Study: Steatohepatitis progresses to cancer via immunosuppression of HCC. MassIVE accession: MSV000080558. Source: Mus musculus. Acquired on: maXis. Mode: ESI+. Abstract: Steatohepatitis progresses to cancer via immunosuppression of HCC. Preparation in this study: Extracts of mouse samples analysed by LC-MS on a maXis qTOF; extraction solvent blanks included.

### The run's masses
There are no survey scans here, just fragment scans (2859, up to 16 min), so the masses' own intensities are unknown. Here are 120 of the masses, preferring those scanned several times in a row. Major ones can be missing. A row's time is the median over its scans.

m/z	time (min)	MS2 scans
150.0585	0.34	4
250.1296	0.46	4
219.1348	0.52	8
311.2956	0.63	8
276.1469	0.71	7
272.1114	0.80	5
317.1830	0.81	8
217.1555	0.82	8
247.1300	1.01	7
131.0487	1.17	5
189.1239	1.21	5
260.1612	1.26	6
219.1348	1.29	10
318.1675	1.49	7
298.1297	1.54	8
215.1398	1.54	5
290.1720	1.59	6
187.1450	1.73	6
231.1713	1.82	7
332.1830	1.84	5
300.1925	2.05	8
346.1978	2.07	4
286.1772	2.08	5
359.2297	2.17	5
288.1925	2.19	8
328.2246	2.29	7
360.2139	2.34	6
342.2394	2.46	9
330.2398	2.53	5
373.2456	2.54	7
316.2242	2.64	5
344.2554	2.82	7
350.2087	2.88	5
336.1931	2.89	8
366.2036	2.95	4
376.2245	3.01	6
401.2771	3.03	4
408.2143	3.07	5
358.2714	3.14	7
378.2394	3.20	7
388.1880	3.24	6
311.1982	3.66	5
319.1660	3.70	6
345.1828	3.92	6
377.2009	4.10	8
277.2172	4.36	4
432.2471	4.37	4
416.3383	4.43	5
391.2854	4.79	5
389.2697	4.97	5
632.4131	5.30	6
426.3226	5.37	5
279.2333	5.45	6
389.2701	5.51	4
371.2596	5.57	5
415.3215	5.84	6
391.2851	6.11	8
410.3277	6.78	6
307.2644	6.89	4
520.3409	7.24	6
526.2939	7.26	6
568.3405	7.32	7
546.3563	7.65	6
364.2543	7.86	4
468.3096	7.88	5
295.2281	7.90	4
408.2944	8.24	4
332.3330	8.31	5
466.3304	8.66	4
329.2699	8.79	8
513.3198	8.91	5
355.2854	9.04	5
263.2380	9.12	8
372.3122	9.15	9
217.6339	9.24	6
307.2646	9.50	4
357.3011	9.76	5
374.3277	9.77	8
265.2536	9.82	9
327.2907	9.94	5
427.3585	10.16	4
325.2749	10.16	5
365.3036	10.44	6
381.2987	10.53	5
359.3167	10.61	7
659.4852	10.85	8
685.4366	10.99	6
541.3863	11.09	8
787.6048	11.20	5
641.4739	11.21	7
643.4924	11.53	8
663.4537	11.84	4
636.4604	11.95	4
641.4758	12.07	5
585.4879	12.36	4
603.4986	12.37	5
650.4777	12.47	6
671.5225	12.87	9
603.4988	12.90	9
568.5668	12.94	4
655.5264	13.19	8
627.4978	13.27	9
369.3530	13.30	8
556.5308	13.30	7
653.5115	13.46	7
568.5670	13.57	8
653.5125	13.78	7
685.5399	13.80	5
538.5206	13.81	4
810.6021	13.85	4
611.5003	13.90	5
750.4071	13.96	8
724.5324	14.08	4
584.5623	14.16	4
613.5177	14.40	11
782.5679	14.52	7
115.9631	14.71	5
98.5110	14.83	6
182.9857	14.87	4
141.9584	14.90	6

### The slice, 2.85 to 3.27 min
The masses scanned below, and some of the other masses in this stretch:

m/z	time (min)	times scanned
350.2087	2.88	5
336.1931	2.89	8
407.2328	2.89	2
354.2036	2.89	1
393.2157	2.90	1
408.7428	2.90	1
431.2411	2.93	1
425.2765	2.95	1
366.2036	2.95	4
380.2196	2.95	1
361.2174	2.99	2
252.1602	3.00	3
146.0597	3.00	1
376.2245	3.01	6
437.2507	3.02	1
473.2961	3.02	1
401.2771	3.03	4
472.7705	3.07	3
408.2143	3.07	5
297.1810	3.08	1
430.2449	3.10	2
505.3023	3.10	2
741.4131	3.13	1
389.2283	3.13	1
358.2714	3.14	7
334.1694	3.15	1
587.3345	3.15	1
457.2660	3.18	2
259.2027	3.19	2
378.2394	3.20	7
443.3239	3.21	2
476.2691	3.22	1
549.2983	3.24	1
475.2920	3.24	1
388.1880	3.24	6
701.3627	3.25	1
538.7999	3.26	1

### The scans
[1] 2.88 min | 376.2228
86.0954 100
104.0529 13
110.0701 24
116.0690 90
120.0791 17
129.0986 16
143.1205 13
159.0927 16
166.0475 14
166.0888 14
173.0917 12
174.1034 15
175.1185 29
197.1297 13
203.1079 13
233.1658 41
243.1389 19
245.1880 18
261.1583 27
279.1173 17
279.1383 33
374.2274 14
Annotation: C20H30N3O4+; most likely C20H29N3O4 as [M+H]+. No structure assigned.

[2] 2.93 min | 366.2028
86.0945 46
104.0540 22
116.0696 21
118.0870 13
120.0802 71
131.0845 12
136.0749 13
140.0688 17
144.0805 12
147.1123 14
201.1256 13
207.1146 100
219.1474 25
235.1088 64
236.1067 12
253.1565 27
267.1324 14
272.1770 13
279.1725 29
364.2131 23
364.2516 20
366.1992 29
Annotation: C18H28N3O5+; most likely C18H27N3O5 as [M+H]+. No structure assigned.

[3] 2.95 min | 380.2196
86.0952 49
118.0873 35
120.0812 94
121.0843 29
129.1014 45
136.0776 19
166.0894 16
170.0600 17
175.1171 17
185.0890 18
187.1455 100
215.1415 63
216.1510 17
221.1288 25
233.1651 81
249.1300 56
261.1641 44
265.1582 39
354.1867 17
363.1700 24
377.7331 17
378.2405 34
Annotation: Ion formula probably C19H30N3O5+. (p = 0.57).
Chance of each structure for C19H29N3O5 [M+H]+: Phe-Ile-Thr, CCC(C)C(NC(=O)C(N)Cc1ccccc1)C(=O)NC(C(=O)O)C(C)O: 5%; Leu-Phe-Thr, CC(C)CC(N)C(=O)NC(Cc1ccccc1)C(=O)NC(C(=O)O)C(C)O: 4%; Thr-Leu-Phe, CC(C)CC(NC(=O)C(N)C(C)O)C(=O)NC(Cc1ccccc1)C(=O)O: 4%; Thr-Ile-Phe, CCC(C)C(NC(=O)C(N)C(C)O)C(=O)NC(Cc1ccccc1)C(=O)O: 3%; not listed: 84%

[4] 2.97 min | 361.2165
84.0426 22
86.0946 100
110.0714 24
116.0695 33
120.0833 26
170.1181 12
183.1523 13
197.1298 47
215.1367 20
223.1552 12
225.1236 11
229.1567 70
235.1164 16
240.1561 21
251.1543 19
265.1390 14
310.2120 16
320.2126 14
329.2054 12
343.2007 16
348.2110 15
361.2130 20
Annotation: By mass alone: 170.1181 C9H16NO2+, 116.0695 C5H10NO2+. No confident formula. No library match.

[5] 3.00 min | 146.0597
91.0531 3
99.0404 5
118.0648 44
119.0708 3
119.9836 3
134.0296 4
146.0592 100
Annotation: Losses from the precursor: CO to 118.0648. Composition C9H8NO+; not identified further. This scan alone may not settle the call. (p = 0.93)

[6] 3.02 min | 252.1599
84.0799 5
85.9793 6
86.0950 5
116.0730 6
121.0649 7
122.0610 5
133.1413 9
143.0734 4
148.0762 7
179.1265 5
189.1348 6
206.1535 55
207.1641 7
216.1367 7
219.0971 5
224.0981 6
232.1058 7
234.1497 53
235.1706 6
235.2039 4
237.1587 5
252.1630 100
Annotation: Losses from the precursor: 2 H2O to 216.1367, CH2O2 to 206.1535. By mass alone: 121.0649 C8H9O+, 84.0799 C5H10N+. Tentative formulas, best first: C14H22NO3+, score 0.96. Top candidate: [M+H]+ of C14H21NO3. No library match.

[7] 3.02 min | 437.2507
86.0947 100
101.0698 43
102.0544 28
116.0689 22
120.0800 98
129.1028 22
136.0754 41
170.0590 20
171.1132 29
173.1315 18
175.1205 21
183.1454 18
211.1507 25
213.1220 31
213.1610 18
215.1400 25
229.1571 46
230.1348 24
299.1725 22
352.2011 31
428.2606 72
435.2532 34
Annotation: By mass alone: 173.1315 C13H17+, 129.1028 C6H13N2O+, 120.0800 C8H10N+, 102.0544 C4H8NO2+, 101.0698 C4H9N2O+. Possible markers: 120.0800 (phenylalanine immonium). No confident formula. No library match.

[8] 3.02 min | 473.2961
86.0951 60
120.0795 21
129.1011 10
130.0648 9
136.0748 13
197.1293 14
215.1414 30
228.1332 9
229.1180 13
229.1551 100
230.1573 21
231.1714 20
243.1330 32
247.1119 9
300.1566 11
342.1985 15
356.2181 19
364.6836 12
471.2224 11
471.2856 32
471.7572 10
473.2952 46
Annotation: By mass alone: 130.0648 C9H8N+. No confident formula. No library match.

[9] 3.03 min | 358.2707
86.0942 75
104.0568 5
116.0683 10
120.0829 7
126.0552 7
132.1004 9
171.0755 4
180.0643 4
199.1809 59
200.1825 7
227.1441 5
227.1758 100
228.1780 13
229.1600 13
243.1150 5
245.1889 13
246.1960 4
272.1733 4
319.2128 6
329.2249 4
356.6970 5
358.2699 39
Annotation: Composition C18H36N3O4+; not identified further. This scan alone may not settle the call. (p = 0.94).
Chance of each structure for C18H35N3O4 [M+H]+: Leu-leu-leu, CC(C)CC(N)C(=O)NC(CC(C)C)C(=O)NC(CC(C)C)C(=O)O: 15%; Ile-Ile-Ile, CCC(C)C(N)C(=O)NC(C(=O)NC(C(=O)O)C(C)CC)C(C)CC: 9%; Leu-Ile-Ile, CCC(C)C(NC(=O)C(NC(=O)C(N)CC(C)C)C(C)CC)C(=O)O: 5%; Leu-Leu-Ile, CCC(C)C(NC(=O)C(CC(C)C)NC(=O)C(N)CC(C)C)C(=O)O: 5%; Leu-Ile-Leu, CCC(C)C(NC(=O)C(N)CC(C)C)C(=O)NC(CC(C)C)C(=O)O: 4%; not listed: 62%

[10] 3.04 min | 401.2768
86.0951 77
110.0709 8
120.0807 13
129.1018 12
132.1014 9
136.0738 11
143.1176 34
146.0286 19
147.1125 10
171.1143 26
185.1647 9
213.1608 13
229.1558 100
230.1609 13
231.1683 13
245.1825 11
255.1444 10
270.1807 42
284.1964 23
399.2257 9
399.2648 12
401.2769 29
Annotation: Composition C19H37N4O5+; not identified further. This scan alone may not settle the call.

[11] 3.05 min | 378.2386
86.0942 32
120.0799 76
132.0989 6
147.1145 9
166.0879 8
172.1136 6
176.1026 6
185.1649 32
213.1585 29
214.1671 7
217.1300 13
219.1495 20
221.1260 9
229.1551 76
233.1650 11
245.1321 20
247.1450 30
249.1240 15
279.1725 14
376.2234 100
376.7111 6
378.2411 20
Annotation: Composition C20H32N3O4+; not identified further. (p = 0.93) Likely class: Polypeptides.

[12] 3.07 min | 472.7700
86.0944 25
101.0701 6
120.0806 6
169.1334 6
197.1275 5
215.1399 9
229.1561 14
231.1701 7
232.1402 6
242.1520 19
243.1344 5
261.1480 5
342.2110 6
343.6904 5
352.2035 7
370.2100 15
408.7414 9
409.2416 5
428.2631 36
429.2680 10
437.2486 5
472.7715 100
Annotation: By mass alone: 169.1334 C9H17N2O+, 120.0806 C8H10N+, 101.0701 C4H9N2O+. Possible markers: 120.0806 (phenylalanine immonium). No confident formula. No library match.

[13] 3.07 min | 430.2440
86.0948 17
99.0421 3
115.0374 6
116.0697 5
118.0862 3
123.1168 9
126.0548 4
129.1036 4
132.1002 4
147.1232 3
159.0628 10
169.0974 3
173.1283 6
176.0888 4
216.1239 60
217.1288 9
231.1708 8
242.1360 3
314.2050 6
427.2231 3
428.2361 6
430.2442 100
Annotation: Ion formula probably C21H36NO8+. This scan alone may not settle the call.

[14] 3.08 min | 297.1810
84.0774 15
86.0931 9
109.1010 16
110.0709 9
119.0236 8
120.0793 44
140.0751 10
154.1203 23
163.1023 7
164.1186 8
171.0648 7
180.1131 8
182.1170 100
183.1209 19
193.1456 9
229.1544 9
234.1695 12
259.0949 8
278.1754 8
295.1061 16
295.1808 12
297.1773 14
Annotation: C15H25N2O4+; most likely C15H24N2O4 as [M+H]+. No structure assigned.

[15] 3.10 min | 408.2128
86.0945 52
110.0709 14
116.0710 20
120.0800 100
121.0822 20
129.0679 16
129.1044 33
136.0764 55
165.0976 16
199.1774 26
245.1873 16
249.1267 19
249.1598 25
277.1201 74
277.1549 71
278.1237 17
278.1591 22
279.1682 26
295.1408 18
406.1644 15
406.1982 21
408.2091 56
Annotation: Losses from the precursor: C5H7NO3 to 279.1682. By mass alone: 120.0800 C8H10N+, 116.0710 C5H10NO2+, 110.0709 C5H8N3+. Possible markers: 120.0800 (phenylalanine immonium). No confident formula. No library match.

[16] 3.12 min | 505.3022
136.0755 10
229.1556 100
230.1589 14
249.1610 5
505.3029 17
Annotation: [M+H]+ of C26H40N4O6; a weak lead is CCC(C)C(NC(=O)C1CCCN1C(=O)C(NC(=O)C(N)Cc1ccc(O)cc1)C(C)CC)C(=O)O or something close to it. (p = 0.53).
Chance of each structure for C26H40N4O6 [M+H]+: CCC(C)C(NC(=O)C1CCCN1C(=O)C(NC(=O)C(N)Cc1ccc(O)cc1)C(C)CC)C(=O)O: 38%; CCC(C)C(NC(=O)C1CCCN1C(=O)C(CC(C)C)NC(=O)C(N)Cc1ccc(O)cc1)C(=O)O (in silico): 3%; CCC(C)C(NC(=O)C(N)Cc1ccc(O)cc1)C(=O)N1CCCC1C(=O)NC(CC(C)C)C(=O)O (in silico): 3%; not listed: 56%

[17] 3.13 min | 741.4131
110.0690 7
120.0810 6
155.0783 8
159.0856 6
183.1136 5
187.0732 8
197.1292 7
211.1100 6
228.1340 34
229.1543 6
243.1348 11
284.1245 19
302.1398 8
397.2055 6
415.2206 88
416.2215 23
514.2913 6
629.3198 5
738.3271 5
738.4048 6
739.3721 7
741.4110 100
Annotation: Ion formula probably C33H57N8O11+. (p = 0.69)

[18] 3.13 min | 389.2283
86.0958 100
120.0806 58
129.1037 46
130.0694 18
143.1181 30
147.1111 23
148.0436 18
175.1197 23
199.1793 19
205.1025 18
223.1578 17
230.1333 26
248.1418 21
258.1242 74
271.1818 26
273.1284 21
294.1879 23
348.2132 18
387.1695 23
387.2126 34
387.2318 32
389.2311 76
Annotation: By mass alone: 143.1181 C7H15N2O+, 120.0806 C8H10N+, 86.0958 C5H12N+. Possible markers: 120.0806 (phenylalanine immonium), 86.0958 (leucine or isoleucine immonium). No confident formula. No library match.

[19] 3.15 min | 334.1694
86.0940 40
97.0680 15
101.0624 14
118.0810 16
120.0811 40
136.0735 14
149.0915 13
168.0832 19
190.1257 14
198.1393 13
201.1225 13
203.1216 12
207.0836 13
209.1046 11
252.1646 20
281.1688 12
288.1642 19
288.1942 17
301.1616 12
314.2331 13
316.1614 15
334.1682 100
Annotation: Ion formula probably C15H28NO5S+. This scan alone may not settle the call.

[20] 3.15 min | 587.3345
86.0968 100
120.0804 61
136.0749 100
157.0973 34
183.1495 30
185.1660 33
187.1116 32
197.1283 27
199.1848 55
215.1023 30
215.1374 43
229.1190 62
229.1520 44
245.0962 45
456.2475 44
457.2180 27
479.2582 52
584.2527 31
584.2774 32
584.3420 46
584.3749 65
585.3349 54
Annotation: By mass alone: 120.0804 C8H10N+, 86.0968 C5H12N+. Possible markers: 120.0804 (phenylalanine immonium), 86.0968 (leucine or isoleucine immonium). No confident formula. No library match.

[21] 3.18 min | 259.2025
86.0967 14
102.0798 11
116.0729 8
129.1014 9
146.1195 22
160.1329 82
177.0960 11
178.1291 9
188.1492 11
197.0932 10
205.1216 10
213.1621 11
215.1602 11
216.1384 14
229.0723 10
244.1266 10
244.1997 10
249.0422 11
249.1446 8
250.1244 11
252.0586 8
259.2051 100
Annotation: By mass alone: 86.0967 C5H12N+. Possible markers: 86.0967 (leucine or isoleucine immonium). No confident formula. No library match.

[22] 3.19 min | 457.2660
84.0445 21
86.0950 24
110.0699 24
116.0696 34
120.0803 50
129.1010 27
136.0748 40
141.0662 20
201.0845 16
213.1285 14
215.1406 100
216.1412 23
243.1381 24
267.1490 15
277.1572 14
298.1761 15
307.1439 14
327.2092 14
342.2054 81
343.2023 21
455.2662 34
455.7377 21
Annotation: Ion formula probably C21H37N4O7+. This scan alone may not settle the call. (p = 0.75)

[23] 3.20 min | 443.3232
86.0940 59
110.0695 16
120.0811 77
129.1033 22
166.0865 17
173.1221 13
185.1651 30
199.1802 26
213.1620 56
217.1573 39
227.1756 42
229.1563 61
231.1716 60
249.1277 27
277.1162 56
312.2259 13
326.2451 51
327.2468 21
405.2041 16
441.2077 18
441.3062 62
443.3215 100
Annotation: Ion formula probably C22H43N4O5+.

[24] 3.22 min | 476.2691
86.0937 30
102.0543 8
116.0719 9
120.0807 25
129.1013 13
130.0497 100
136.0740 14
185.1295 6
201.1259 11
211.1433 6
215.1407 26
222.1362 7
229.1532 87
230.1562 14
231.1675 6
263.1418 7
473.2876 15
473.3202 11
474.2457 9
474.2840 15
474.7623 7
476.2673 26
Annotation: By mass alone: 130.0497 C5H8NO3+, 120.0807 C8H10N+, 102.0543 C4H8NO2+. Possible markers: 120.0807 (phenylalanine immonium). No confident formula. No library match.

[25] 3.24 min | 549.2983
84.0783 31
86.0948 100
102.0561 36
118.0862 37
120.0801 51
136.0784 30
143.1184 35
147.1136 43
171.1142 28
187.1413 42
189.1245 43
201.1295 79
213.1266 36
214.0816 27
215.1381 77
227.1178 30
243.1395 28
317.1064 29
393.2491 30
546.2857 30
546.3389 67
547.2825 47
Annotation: By mass alone: 143.1184 C7H15N2O+, 120.0801 C8H10N+, 118.0862 C5H12NO2+. Possible markers: 120.0801 (phenylalanine immonium). No confident formula. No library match.

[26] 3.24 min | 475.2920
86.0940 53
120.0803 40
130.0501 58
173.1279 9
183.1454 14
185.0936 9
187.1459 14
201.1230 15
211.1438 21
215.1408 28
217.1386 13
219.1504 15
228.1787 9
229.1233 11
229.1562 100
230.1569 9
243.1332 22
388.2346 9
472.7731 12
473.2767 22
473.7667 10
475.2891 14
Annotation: Ion formula probably C25H39N4O5+. (p = 0.59)

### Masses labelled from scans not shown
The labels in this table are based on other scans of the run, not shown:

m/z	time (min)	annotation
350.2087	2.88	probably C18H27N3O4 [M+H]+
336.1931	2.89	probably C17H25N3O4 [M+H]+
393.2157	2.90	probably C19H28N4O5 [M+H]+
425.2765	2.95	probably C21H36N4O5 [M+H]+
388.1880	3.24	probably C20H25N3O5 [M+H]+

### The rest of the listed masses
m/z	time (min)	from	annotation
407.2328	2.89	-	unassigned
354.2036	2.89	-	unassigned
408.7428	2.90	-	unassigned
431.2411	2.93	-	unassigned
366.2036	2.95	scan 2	probably C18H27N3O5 [M+H]+
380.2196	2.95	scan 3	tentatively C19H30N3O5+
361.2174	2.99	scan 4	unassigned
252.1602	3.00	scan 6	unassigned
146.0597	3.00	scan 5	probably C9H8NO+
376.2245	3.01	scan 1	probably C20H29N3O4 [M+H]+
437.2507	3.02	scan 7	unassigned
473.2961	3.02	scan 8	unassigned
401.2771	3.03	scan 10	probably C19H37N4O5+
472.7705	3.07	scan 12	unassigned
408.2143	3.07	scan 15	unassigned
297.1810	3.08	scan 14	probably C15H24N2O4 [M+H]+
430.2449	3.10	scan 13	tentatively C21H36NO8+
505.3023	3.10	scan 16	tentatively CCC(C)C(NC(=O)C1CCCN1C(=O)C(NC(=O)C(N)Cc1ccc(O)cc1)C(C)CC)C(=O)O or an isomer, C26H40N4O6 [M+H]+
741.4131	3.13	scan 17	tentatively C33H57N8O11+
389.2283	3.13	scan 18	unassigned
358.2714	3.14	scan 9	probably C18H36N3O4+
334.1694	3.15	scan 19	tentatively C15H28NO5S+
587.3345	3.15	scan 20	unassigned
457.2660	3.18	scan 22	tentatively C21H37N4O7+
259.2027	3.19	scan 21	unassigned
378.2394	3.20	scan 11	C20H32N3O4+
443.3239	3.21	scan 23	tentatively C22H43N4O5+
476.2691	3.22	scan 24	unassigned
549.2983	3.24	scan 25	unassigned
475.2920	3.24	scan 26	tentatively C25H39N4O5+
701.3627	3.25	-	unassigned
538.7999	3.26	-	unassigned